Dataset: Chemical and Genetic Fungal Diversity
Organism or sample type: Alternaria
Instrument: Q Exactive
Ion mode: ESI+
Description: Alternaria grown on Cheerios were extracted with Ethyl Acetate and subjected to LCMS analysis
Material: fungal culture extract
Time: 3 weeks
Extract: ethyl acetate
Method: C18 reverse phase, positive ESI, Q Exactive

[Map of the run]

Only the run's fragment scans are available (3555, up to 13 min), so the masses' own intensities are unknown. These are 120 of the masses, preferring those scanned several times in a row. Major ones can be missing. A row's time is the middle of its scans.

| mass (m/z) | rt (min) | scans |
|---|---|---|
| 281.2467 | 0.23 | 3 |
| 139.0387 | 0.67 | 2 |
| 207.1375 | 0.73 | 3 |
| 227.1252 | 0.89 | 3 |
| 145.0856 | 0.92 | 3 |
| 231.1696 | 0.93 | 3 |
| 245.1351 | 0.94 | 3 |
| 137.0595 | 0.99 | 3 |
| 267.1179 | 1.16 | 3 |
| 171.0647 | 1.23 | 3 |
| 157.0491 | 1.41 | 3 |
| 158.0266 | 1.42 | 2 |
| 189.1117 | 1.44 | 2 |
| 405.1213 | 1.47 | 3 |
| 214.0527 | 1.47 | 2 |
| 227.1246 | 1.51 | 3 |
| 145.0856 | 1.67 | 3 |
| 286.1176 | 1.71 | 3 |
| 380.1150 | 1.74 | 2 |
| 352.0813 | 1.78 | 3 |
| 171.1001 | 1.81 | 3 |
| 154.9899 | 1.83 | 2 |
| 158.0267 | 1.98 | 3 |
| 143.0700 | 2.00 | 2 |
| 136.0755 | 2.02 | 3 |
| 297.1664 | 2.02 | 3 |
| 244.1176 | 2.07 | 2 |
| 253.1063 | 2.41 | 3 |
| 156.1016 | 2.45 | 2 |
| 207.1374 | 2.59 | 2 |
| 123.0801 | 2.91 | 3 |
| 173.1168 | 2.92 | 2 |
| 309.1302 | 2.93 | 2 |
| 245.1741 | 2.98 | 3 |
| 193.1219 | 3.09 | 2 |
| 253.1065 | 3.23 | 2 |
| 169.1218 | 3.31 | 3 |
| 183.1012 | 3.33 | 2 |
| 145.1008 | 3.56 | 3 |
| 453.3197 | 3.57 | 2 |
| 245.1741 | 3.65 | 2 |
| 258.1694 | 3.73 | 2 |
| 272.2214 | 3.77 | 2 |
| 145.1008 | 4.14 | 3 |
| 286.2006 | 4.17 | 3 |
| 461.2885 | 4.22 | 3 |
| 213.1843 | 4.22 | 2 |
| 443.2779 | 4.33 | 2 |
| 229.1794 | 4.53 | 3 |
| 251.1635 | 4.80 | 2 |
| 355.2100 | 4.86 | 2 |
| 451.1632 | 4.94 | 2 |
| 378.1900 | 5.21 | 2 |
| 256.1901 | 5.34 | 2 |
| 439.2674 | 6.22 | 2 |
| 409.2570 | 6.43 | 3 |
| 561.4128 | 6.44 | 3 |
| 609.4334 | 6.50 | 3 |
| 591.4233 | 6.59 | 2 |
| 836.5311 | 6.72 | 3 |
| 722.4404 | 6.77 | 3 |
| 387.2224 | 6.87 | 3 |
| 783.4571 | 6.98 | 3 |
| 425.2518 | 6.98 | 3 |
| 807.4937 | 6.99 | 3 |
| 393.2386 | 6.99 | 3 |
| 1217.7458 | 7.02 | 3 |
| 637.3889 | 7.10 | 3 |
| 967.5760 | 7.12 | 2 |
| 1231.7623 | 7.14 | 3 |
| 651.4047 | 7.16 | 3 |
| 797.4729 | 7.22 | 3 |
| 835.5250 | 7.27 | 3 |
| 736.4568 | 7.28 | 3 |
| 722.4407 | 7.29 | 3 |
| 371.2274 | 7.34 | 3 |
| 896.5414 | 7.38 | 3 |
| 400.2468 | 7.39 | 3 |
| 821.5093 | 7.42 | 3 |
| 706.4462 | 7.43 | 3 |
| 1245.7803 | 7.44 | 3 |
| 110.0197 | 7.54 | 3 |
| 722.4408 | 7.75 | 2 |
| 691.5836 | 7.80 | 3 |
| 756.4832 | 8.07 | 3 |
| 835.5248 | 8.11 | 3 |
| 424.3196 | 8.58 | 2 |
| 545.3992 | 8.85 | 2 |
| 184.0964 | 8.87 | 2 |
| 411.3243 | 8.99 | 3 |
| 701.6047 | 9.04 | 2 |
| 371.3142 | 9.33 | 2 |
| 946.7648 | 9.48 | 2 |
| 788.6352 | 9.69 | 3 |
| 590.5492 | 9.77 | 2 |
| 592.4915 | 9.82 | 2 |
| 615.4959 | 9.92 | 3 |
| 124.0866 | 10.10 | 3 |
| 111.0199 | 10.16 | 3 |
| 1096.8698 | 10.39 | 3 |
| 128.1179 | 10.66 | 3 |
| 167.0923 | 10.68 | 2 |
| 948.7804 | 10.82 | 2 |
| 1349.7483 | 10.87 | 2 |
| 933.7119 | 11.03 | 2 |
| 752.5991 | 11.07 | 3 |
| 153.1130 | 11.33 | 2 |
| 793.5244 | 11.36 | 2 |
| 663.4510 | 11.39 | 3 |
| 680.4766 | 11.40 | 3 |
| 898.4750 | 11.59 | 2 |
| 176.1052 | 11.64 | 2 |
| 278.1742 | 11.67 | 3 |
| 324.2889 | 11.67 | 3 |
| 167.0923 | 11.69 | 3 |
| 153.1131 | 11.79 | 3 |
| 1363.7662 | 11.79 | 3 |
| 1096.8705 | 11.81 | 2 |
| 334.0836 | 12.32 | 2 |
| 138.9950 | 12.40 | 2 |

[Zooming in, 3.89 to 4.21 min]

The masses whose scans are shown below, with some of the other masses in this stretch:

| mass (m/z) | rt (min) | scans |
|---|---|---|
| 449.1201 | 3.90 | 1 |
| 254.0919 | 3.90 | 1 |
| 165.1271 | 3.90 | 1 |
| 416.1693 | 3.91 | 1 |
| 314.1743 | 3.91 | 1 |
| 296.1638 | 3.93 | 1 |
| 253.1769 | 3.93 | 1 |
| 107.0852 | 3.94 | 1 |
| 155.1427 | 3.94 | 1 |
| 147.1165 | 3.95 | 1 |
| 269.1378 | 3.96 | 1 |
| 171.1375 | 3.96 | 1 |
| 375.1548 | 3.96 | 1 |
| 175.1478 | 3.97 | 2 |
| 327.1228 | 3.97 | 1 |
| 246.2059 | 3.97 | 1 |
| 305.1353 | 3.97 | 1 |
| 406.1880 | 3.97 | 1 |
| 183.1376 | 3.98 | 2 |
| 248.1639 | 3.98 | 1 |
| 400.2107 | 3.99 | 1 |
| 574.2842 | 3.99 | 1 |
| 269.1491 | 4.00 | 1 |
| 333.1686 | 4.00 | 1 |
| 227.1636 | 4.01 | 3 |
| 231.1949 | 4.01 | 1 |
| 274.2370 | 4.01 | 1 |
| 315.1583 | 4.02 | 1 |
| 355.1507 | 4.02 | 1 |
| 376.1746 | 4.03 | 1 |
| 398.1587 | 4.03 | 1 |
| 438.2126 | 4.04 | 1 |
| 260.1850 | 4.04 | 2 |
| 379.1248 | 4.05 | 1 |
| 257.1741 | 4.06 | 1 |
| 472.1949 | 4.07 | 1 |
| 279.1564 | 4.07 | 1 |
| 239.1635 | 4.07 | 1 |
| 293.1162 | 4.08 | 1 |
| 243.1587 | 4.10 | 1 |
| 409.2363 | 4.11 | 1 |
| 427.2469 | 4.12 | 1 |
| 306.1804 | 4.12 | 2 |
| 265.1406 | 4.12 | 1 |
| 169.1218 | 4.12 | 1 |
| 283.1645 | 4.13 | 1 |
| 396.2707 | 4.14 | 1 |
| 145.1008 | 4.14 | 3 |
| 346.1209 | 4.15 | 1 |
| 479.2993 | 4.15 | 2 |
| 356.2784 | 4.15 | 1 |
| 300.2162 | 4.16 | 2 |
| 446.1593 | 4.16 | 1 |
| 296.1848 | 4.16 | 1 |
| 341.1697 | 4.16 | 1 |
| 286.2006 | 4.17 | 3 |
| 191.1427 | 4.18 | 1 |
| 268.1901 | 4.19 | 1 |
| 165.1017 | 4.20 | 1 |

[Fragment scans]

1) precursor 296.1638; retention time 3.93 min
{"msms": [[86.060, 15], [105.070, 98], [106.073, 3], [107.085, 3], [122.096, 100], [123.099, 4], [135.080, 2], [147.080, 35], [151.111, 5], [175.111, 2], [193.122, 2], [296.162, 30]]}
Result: Composition C19H22NO2+; not identified further. Confidence 1.00.
Fragment ions:
- 86.060 C4H8NO+
- 105.070 C8H9+
- 122.096 C8H12N+
- 147.080 C10H11O+
- 151.111 C10H15O+
- 296.162 C19H22NO2+ (precursor)

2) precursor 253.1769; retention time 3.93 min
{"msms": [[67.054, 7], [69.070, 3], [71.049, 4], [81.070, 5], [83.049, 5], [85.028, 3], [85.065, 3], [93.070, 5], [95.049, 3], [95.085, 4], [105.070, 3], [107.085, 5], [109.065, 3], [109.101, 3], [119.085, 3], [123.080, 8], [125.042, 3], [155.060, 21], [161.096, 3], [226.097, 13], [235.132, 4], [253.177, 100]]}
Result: Likely formula C13H26O3 ([M+Na]+, ion C13H26NaO3+). This ion alone may not settle the call. Confidence 0.88.
Fragment ions:
- 67.054 C5H7+
- 69.070 C5H9+
- 71.049 C4H7O+
- 81.070 C6H9+
- 83.049 C5H7O+
- 85.028 C4H5O2+
- 85.065 C5H9O+
- 93.070 C7H9+
- 95.049 C6H7O+
- 95.085 C7H11+
- 105.070 C8H9+
- 107.085 C8H11+
- 109.065 C7H9O+
- 109.101 C8H13+
- 119.085 C9H11+
- 123.080 C8H11O+
- 253.177 C13H26NaO3+ (precursor)

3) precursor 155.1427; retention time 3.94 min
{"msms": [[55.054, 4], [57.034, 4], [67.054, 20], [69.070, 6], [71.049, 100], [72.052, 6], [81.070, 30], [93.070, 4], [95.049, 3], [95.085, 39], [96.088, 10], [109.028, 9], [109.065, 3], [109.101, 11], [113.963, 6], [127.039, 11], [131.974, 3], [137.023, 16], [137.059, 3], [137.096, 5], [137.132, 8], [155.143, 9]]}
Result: Likely formula C10H18O ([M+H]+, ion C10H19O+). Confidence 0.94.
Fragment ions:
- 57.034 C3H5O+
- 67.054 C5H7+
- 69.070 C5H9+
- 71.049 C4H7O+
- 81.070 C6H9+
- 95.085 C7H11+
- 109.101 C8H13+
- 137.132 C10H17+
- 155.143 C10H19O+ (precursor)
Candidates for C10H18O [M+H]+, with the chance of each:
- 0.31 Linalool, C=CC(C)(O)CCC=C(C)C
- 0.69 something else

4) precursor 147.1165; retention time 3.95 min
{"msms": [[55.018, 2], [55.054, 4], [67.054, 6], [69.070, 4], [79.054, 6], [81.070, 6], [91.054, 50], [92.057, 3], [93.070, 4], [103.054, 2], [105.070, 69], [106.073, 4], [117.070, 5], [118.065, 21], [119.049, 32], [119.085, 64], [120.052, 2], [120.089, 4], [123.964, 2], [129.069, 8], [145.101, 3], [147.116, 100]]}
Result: Composition C11H15+; not identified further. May be an in-source fragment. Confidence 1.00.
Fragment ions:
- 55.054 C4H7+
- 67.054 C5H7+
- 69.070 C5H9+
- 79.054 C6H7+
- 81.070 C6H9+
- 91.054 C7H7+
- 93.070 C7H9+
- 105.070 C8H9+
- 117.070 C9H9+
- 119.085 C9H11+
- 147.116 C11H15+ (precursor)

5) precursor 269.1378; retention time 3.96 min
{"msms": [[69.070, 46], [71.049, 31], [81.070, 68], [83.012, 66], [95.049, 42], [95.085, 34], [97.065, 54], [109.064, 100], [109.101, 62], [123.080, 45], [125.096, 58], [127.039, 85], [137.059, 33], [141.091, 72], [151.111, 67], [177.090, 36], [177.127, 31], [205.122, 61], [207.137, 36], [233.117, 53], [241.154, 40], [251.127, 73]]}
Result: Composition C14H21O5+; not identified further. Confidence 1.00.
Fragment ions:
- 69.070 C5H9+
- 71.049 C4H7O+
- 81.070 C6H9+
- 83.012 C4H3O2+
- 95.049 C6H7O+
- 95.085 C7H11+
- 97.065 C6H9O+
- 109.064 C7H9O+
- 109.101 C8H13+
- 123.080 C8H11O+
- 125.096 C8H13O+
- 127.039 C6H7O3+
- 137.059 C8H9O2+
- 141.091 C8H13O2+
- 151.111 C10H15O+
- 177.090 C11H13O2+
- 177.127 C12H17O+
- 205.122 C13H17O2+
- 207.137 C13H19O2+
- 233.117 C14H17O3+
- 251.127 C14H19O4+

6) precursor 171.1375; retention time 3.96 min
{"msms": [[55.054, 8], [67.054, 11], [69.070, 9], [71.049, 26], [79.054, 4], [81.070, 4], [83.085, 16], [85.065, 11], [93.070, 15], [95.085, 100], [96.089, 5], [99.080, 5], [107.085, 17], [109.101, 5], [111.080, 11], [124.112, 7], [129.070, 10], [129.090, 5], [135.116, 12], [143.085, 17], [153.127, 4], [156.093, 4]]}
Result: Composition C10H19O2+; not identified further. Confidence 1.00.
Fragment ions:
- 55.054 C4H7+
- 67.054 C5H7+
- 69.070 C5H9+
- 71.049 C4H7O+
- 79.054 C6H7+
- 81.070 C6H9+
- 83.085 C6H11+
- 85.065 C5H9O+
- 93.070 C7H9+
- 95.085 C7H11+
- 99.080 C6H11O+
- 107.085 C8H11+
- 109.101 C8H13+
- 111.080 C7H11O+
- 129.090 C7H13O2+
- 135.116 C10H15+
- 153.127 C10H17O+

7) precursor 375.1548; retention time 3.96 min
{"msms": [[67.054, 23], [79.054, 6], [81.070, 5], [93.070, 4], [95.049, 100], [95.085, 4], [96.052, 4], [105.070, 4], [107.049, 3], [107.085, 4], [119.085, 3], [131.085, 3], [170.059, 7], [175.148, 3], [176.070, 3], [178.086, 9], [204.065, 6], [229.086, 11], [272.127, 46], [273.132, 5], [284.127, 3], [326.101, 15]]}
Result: Low-mass fragments fit 95.049 C6H7O+, 81.070 C6H9+, 79.054 C6H7+, 67.054 C5H7+. Ranked ion formulas (unconfirmed): C19H23N2O6+, score 0.17. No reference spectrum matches.

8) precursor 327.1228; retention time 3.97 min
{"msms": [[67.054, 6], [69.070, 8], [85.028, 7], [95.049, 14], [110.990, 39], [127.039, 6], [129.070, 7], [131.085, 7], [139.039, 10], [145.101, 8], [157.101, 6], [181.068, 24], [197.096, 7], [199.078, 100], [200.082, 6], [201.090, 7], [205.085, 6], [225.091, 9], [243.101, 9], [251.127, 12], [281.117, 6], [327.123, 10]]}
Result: Low-mass fragments fit 157.101 C12H13+, 145.101 C11H13+, 139.039 C7H7O3+, 131.085 C10H11+, 129.070 C10H9+, 127.039 C6H7O3+, 95.049 C6H7O+, 85.028 C4H5O2+, 69.070 C5H9+, 67.054 C5H7+. No confident formula. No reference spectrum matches.

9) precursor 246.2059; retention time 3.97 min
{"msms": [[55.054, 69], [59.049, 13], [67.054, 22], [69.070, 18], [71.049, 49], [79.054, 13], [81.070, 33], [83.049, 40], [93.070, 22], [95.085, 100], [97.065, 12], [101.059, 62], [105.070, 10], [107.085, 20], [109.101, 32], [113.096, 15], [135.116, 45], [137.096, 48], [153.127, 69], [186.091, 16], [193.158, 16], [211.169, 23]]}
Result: Likely formula C13H24O3 ([M+NH4]+, ion C13H28NO3+). Confidence 0.88.
Fragment ions:
- 55.054 C4H7+
- 59.049 C3H7O+
- 67.054 C5H7+
- 69.070 C5H9+
- 71.049 C4H7O+
- 79.054 C6H7+
- 81.070 C6H9+
- 83.049 C5H7O+
- 93.070 C7H9+
- 95.085 C7H11+
- 97.065 C6H9O+
- 101.059 C5H9O2+
- 105.070 C8H9+
- 107.085 C8H11+
- 109.101 C8H13+
- 113.096 C7H13O+
- 135.116 C10H15+
- 153.127 C10H17O+
- 193.158 C13H21O+
- 211.169 C13H23O2+

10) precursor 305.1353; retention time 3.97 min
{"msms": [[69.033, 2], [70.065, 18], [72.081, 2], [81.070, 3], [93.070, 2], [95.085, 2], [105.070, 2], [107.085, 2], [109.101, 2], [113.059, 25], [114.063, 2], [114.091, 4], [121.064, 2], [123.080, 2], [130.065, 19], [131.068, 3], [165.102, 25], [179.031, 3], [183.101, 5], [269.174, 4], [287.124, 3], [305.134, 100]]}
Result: Precursor loses H2O to 287.124. Ranked ion formulas (unconfirmed): C13H17N6O3+, score 0.58. The first would be C13H16N6O3 as [M+H]+. Under C13H17N6O3+: peaks explained: 287.124 C13H15N6O2+, 165.102 C9H13N2O+, 130.065 C9H8N+, 123.080 C8H11O+, 121.064 C8H9O+, 114.091 C6H12NO+, 113.059 C6H9O2+, 109.101 C8H13+, 107.085 C8H11+, 105.070 C8H9+, 95.085 C7H11+, 93.070 C7H9+, 81.070 C6H9+, 72.081 C4H10N+, 70.065 C4H8N+, 69.033 C4H5O+. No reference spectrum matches.

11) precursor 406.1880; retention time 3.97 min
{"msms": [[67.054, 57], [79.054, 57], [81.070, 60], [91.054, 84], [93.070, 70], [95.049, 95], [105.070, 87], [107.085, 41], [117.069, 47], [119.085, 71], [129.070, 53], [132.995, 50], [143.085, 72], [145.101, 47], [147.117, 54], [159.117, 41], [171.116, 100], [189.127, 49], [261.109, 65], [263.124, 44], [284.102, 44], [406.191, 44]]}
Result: Low-mass fragments fit 171.116 C13H15+, 159.117 C12H15+, 147.117 C11H15+, 145.101 C11H13+, 143.085 C11H11+, 129.070 C10H9+, 119.085 C9H11+, 117.069 C9H9+, 107.085 C8H11+, 105.070 C8H9+, 95.049 C6H7O+, 93.070 C7H9+, 91.054 C7H7+, 81.070 C6H9+, 79.054 C6H7+, 67.054 C5H7+. Commonly read as 91.054 (benzyl or tropylium), though other structures fit. Ranked ion formulas (unconfirmed): C18H32NO7S+, score 0.33. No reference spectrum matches.

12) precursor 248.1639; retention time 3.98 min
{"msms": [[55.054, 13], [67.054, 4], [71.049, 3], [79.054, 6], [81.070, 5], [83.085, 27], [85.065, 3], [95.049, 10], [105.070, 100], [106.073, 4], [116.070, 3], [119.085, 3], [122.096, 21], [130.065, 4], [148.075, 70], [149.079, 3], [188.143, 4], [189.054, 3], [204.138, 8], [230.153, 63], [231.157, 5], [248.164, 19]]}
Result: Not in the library, but it fragments like 3-hydroxypentanoyl phenethylamine (CCC(O)CC(=O)NCCc1ccccc1) offset by +26.0157 = +C2H2. So [M+H]+ of C15H21NO2. Most simply C2H2 more (two carbons and a double bond), position undetermined. The scaffold is a hypothesis.
Fragment ions:
- 55.054 C4H7+
- 79.054 C6H7+
- 81.070 C6H9+
- 105.070 C8H9+
- 122.096 C8H12N+
- 130.065 C9H8N+
- 148.075 C9H10NO+
- 204.138 C13H18NO+
- 230.153 C15H20NO+
- 248.164 C15H22NO2+ (precursor)

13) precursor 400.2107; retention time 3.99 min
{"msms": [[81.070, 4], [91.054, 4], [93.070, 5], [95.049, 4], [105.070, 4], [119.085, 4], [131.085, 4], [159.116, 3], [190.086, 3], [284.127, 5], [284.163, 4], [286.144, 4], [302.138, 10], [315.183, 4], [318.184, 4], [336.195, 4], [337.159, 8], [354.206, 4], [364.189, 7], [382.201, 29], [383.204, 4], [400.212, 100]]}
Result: Composition C23H30NO5+; not identified further. Confidence 1.00.
Fragment ions:
- 81.070 C6H9+
- 91.054 C7H7+
- 93.070 C7H9+
- 95.049 C6H7O+
- 105.070 C8H9+
- 119.085 C9H11+
- 131.085 C10H11+
- 159.116 C12H15+
- 190.086 C11H12NO2+
- 284.127 C17H18NO3+
- 284.163 C18H22NO2+
- 286.144 C17H20NO3+
- 302.138 C17H20NO4+
- 315.183 C19H25NO3+•
- 318.184 C22H24NO+
- 336.195 C22H26NO2+
- 354.206 C22H28NO3+
- 364.189 C23H26NO3+
- 382.201 C23H28NO4+
- 400.212 C23H30NO5+ (precursor)

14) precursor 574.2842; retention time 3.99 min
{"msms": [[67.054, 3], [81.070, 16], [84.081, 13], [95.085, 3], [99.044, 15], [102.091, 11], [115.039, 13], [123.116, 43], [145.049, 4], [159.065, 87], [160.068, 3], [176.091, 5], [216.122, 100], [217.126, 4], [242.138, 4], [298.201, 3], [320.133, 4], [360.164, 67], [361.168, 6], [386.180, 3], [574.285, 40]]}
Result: Tentative composition C27H44NO12+. Confidence 0.78.
Fragment ions:
- 81.070 C6H9+
- 84.081 C5H10N+
- 99.044 C5H7O2+
- 102.091 C5H12NO+
- 115.039 C5H7O3+
- 123.116 C9H15+
- 145.049 C6H9O4+
- 159.065 C7H11O4+
- 176.091 C7H14NO4+
- 216.122 C10H18NO4+
- 242.138 C12H20NO4+
- 360.164 C16H26NO8+
- 574.285 C27H44NO12+ (precursor)

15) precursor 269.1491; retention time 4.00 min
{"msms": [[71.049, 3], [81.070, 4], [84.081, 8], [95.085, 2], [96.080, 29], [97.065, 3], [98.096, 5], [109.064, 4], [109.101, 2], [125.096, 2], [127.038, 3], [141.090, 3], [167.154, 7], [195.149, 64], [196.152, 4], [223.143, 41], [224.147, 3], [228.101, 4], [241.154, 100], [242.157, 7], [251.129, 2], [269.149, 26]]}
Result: Likely formula C13H20N2O4 ([M+H]+, ion C13H21N2O4+). Confidence 0.93.
Fragment ions:
- 84.081 C5H10N+
- 96.080 C6H10N+
- 98.096 C6H12N+
- 109.064 C7H9O+
- 167.154 C10H19N2+
- 195.149 C11H19N2O+
- 223.143 C12H19N2O2+
- 241.154 C12H21N2O3+
- 269.149 C13H21N2O4+ (precursor)
Candidates for C13H20N2O4 [M+H]+, with the chance of each:
- 0.25 Gramipiperazine B, CCC(C)C1NC(=O)C2CCCC(C(=O)O)N2C1=O
- 0.03 CC(C)CC1NC(=O)C2CCCC(C(=O)O)N2C1=O (in silico)
- 0.72 something else

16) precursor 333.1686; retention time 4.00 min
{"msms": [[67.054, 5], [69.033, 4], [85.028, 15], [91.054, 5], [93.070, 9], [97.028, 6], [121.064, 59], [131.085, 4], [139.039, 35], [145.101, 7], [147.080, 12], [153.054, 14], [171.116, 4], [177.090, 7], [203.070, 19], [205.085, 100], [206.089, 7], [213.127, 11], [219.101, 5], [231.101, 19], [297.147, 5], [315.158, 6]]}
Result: Composition C19H25O5+; not identified further. Confidence 1.00.
Fragment ions:
- 67.054 C5H7+
- 69.033 C4H5O+
- 85.028 C4H5O2+
- 91.054 C7H7+
- 93.070 C7H9+
- 97.028 C5H5O2+
- 121.064 C8H9O+
- 131.085 C10H11+
- 139.039 C7H7O3+
- 145.101 C11H13+
- 147.080 C10H11O+
- 153.054 C8H9O3+
- 171.116 C13H15+
- 177.090 C11H13O2+
- 203.070 C12H11O3+
- 205.085 C12H13O3+
- 213.127 C15H17O+
- 219.101 C13H15O3+
- 231.101 C14H15O3+
- 297.147 C19H21O3+
- 315.158 C19H23O4+

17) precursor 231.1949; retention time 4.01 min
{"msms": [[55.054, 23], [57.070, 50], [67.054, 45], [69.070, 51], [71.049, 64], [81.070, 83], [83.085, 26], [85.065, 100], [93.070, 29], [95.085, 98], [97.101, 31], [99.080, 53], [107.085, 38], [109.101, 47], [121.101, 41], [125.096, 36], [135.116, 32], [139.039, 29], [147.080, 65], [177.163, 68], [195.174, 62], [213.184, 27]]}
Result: Appears at about the same time as scan 2, and the two masses fit one molecule, C13H26O3, as [M+Na]+ there and [M+H]+ here. The ion is then C13H27O3+.
Fragment ions:
- 55.054 C4H7+
- 57.070 C4H9+
- 67.054 C5H7+
- 69.070 C5H9+
- 71.049 C4H7O+
- 81.070 C6H9+
- 83.085 C6H11+
- 85.065 C5H9O+
- 93.070 C7H9+
- 95.085 C7H11+
- 97.101 C7H13+
- 99.080 C6H11O+
- 107.085 C8H11+
- 109.101 C8H13+
- 125.096 C8H13O+
- 135.116 C10H15+
- 177.163 C13H21+
- 195.174 C13H23O+
- 213.184 C13H25O2+

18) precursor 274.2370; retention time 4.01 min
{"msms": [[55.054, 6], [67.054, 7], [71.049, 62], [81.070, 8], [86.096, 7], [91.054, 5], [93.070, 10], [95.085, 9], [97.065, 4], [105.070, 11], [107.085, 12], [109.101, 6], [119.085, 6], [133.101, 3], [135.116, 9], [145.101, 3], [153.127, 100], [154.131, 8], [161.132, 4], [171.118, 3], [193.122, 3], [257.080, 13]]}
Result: Low-mass fragments fit 86.096 C5H12N+, 71.049 C4H7O+, 67.054 C5H7+, 55.054 C4H7+. Ranked ion formulas (unconfirmed): C15H32NO3+, score 0.35. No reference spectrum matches.

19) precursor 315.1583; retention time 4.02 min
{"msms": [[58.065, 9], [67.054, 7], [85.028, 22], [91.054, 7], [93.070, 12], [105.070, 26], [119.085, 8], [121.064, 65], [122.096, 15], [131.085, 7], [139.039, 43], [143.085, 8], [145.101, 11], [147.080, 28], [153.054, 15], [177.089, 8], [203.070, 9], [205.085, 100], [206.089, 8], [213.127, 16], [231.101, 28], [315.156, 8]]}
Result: Tentative composition C19H23O4+. Confidence 0.86.
Fragment ions:
- 67.054 C5H7+
- 85.028 C4H5O2+
- 91.054 C7H7+
- 93.070 C7H9+
- 105.070 C8H9+
- 119.085 C9H11+
- 121.064 C8H9O+
- 131.085 C10H11+
- 139.039 C7H7O3+
- 143.085 C11H11+
- 145.101 C11H13+
- 147.080 C10H11O+
- 153.054 C8H9O3+
- 203.070 C12H11O3+
- 205.085 C12H13O3+
- 213.127 C15H17O+
- 231.101 C14H15O3+
- 315.156 C19H23O4+ (precursor)

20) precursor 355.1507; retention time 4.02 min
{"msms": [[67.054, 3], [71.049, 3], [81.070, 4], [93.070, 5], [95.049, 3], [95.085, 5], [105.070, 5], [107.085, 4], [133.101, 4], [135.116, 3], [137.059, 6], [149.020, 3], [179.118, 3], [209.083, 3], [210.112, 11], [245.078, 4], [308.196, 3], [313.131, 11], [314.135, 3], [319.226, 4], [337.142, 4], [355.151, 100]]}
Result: Likely formula C19H24O5 ([M+Na]+, ion C19H24NaO5+). Confidence 0.96.
Fragment ions:
- 67.054 C5H7+
- 71.049 C4H7O+
- 81.070 C6H9+
- 93.070 C7H9+
- 95.049 C6H7O+
- 95.085 C7H11+
- 105.070 C8H9+
- 107.085 C8H11+
- 133.101 C10H13+
- 135.116 C10H15+
- 137.059 C8H9O2+
- 149.020 C6H6NaO3+
- 245.078 C12H14NaO4+
- 355.151 C19H24NaO5+ (precursor)

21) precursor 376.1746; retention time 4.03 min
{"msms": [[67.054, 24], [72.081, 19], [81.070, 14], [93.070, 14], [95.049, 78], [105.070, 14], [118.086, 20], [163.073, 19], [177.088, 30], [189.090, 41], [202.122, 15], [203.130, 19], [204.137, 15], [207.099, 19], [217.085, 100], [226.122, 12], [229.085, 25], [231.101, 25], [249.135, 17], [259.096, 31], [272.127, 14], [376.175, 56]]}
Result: Likely formula C20H25NO6 ([M+H]+, ion C20H26NO6+). Confidence 0.70.
Fragment ions:
- 67.054 C5H7+
- 72.081 C4H10N+
- 81.070 C6H9+
- 93.070 C7H9+
- 95.049 C6H7O+
- 105.070 C8H9+
- 118.086 C5H12NO2+
- 189.090 C12H13O2+
- 202.122 C13H16NO+
- 203.130 C13H17NO+•
- 204.137 C13H18NO+
- 217.085 C13H13O3+
- 226.122 C15H16NO+
- 229.085 C14H13O3+
- 231.101 C14H15O3+
- 249.135 C14H19NO3+•
- 259.096 C15H15O4+
- 272.127 C16H18NO3+
- 376.175 C20H26NO6+ (precursor)

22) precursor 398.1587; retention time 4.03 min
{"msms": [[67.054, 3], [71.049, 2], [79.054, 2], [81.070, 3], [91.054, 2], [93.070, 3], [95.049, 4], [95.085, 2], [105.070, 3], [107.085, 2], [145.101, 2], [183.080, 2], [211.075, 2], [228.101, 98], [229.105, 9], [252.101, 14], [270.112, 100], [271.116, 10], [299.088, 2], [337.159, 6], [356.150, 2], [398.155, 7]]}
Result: Tentative composition C22H24NO6+. Confidence 0.65.
Fragment ions:
- 95.049 C6H7O+
- 228.101 C14H14NO2+
- 252.101 C16H14NO2+
- 270.112 C16H16NO3+
- 398.155 C22H24NO6+ (precursor)

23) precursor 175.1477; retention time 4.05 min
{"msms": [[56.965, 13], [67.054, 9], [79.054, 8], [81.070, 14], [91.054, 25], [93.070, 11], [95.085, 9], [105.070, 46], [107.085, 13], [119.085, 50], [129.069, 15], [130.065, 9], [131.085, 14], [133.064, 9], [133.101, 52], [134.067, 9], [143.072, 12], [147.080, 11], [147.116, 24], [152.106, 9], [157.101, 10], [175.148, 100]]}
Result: Composition C13H19+; not identified further. Confidence 0.99.
Fragment ions:
- 67.054 C5H7+
- 79.054 C6H7+
- 81.070 C6H9+
- 91.054 C7H7+
- 93.070 C7H9+
- 95.085 C7H11+
- 105.070 C8H9+
- 107.085 C8H11+
- 119.085 C9H11+
- 131.085 C10H11+
- 133.101 C10H13+
- 147.116 C11H15+
- 175.148 C13H19+ (precursor)

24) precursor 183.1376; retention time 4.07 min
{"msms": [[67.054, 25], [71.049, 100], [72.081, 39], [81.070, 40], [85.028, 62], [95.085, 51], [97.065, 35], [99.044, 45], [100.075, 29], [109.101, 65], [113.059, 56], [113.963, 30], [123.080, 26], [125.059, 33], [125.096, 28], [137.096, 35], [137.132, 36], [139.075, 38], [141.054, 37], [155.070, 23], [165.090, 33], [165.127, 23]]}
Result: Likely formula C11H18O2 ([M+H]+, ion C11H19O2+). Confidence 0.95.
Fragment ions:
- 67.054 C5H7+
- 71.049 C4H7O+
- 81.070 C6H9+
- 85.028 C4H5O2+
- 95.085 C7H11+
- 97.065 C6H9O+
- 99.044 C5H7O2+
- 109.101 C8H13+
- 113.059 C6H9O2+
- 123.080 C8H11O+
- 125.059 C7H9O2+
- 125.096 C8H13O+
- 137.096 C9H13O+
- 137.132 C10H17+
- 139.075 C8H11O2+
- 165.127 C11H17O+

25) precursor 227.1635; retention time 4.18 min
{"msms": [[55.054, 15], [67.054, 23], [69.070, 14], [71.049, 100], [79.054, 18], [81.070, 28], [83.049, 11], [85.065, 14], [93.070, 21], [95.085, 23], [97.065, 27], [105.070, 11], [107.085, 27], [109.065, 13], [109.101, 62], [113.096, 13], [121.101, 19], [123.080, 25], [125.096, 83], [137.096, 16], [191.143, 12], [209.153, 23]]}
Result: Composition C13H23O3+; not identified further. Confidence 1.00.
Fragment ions:
- 55.054 C4H7+
- 67.054 C5H7+
- 69.070 C5H9+
- 71.049 C4H7O+
- 79.054 C6H7+
- 81.070 C6H9+
- 83.049 C5H7O+
- 85.065 C5H9O+
- 93.070 C7H9+
- 95.085 C7H11+
- 97.065 C6H9O+
- 105.070 C8H9+
- 107.085 C8H11+
- 109.065 C7H9O+
- 109.101 C8H13+
- 113.096 C7H13O+
- 123.080 C8H11O+
- 125.096 C8H13O+
- 137.096 C9H13O+
- 191.143 C13H19O+
- 209.153 C13H21O2+

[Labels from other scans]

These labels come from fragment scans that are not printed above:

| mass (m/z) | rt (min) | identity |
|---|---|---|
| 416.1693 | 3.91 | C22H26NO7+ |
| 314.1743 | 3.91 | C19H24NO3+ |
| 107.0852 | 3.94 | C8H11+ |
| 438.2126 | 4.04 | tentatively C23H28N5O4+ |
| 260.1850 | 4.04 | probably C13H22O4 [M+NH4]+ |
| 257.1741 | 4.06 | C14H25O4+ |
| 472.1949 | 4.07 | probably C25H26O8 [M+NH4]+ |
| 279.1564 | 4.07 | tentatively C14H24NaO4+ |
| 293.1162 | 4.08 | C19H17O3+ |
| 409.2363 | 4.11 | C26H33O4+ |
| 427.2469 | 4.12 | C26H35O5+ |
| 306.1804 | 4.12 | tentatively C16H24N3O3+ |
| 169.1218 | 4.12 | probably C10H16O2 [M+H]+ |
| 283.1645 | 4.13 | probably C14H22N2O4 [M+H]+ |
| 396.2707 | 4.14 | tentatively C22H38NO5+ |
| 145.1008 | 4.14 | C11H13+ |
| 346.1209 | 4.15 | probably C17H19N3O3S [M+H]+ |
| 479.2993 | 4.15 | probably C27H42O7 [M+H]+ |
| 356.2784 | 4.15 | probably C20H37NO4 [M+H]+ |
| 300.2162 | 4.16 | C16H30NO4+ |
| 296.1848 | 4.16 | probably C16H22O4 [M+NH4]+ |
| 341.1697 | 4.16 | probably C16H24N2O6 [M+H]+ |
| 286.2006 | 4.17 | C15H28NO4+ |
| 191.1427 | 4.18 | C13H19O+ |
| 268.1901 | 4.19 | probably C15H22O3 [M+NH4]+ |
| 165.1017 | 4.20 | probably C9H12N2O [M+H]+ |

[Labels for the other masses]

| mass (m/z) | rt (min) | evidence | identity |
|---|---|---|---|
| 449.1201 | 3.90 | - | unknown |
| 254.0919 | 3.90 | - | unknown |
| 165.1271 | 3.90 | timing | probably [M+H-H2O]+ of the molecule that gives 183.1376 (C11H18O2) |
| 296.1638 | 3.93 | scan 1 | C19H22NO2+ |
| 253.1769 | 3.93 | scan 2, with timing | probably [M+Na]+ of the molecule that gives 231.1949 (C13H26O3) |
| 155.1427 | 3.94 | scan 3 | probably C10H18O [M+H]+ |
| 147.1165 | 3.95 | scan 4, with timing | probably [M+H-2H2O]+ of the molecule that gives 183.1376 (C11H18O2) |
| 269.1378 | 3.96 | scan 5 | C14H21O5+ |
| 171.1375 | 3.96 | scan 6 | C10H19O2+ |
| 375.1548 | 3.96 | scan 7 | unknown |
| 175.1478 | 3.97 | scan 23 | C13H19+ |
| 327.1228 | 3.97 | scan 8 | unknown |
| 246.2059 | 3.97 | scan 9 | probably C13H24O3 [M+NH4]+ |
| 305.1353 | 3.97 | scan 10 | unknown |
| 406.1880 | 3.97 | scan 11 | unknown |
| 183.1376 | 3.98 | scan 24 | probably C11H18O2 [M+H]+ |
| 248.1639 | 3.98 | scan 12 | probably C15H21NO2 [M+H]+ |
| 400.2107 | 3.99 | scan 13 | C23H30NO5+ |
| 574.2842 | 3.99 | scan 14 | tentatively C27H44NO12+ |
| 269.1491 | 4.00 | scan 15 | probably C13H20N2O4 [M+H]+ |
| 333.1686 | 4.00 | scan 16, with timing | probably [M+H]+ of the molecule that gives 355.1507 (C19H24O5) |
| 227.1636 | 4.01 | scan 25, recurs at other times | C13H23O3+ (perhaps background, or a peak's tail) |
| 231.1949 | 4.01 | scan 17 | probably C13H26O3 [M+H]+ |
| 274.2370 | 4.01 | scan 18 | unknown |
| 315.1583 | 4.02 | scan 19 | tentatively C19H23O4+ |
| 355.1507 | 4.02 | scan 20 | probably C19H24O5 [M+Na]+ |
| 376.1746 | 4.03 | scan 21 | probably C20H25NO6 [M+H]+ |
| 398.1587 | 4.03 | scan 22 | tentatively C22H24NO6+ |
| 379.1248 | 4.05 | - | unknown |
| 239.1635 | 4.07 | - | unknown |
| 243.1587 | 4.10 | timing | probably [M+H]+ of the molecule that gives 260.1850 (C13H22O4) |
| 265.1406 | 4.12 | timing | probably [M+Na]+ of the molecule that gives 260.1850 (C13H22O4) |
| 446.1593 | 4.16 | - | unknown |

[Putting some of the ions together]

- At 3.98 min, 3 masses probably come from one molecule, C11H18O2: 183.1376 [M+H]+, 165.1271 [M+H-H2O]+ and 147.1165 [M+H-2H2O]+.
- At 4.01 min, 2 masses probably come from one molecule, C13H26O3: 231.1949 [M+H]+ and 253.1769 [M+Na]+.
- At 4.02 min, 2 masses probably come from one molecule, C19H24O5: 355.1507 [M+Na]+ and 333.1686 [M+H]+.
- At 4.04 min, 3 masses probably come from one molecule, C13H22O4: 260.1850 [M+NH4]+, 243.1587 [M+H]+ and 265.1406 [M+Na]+.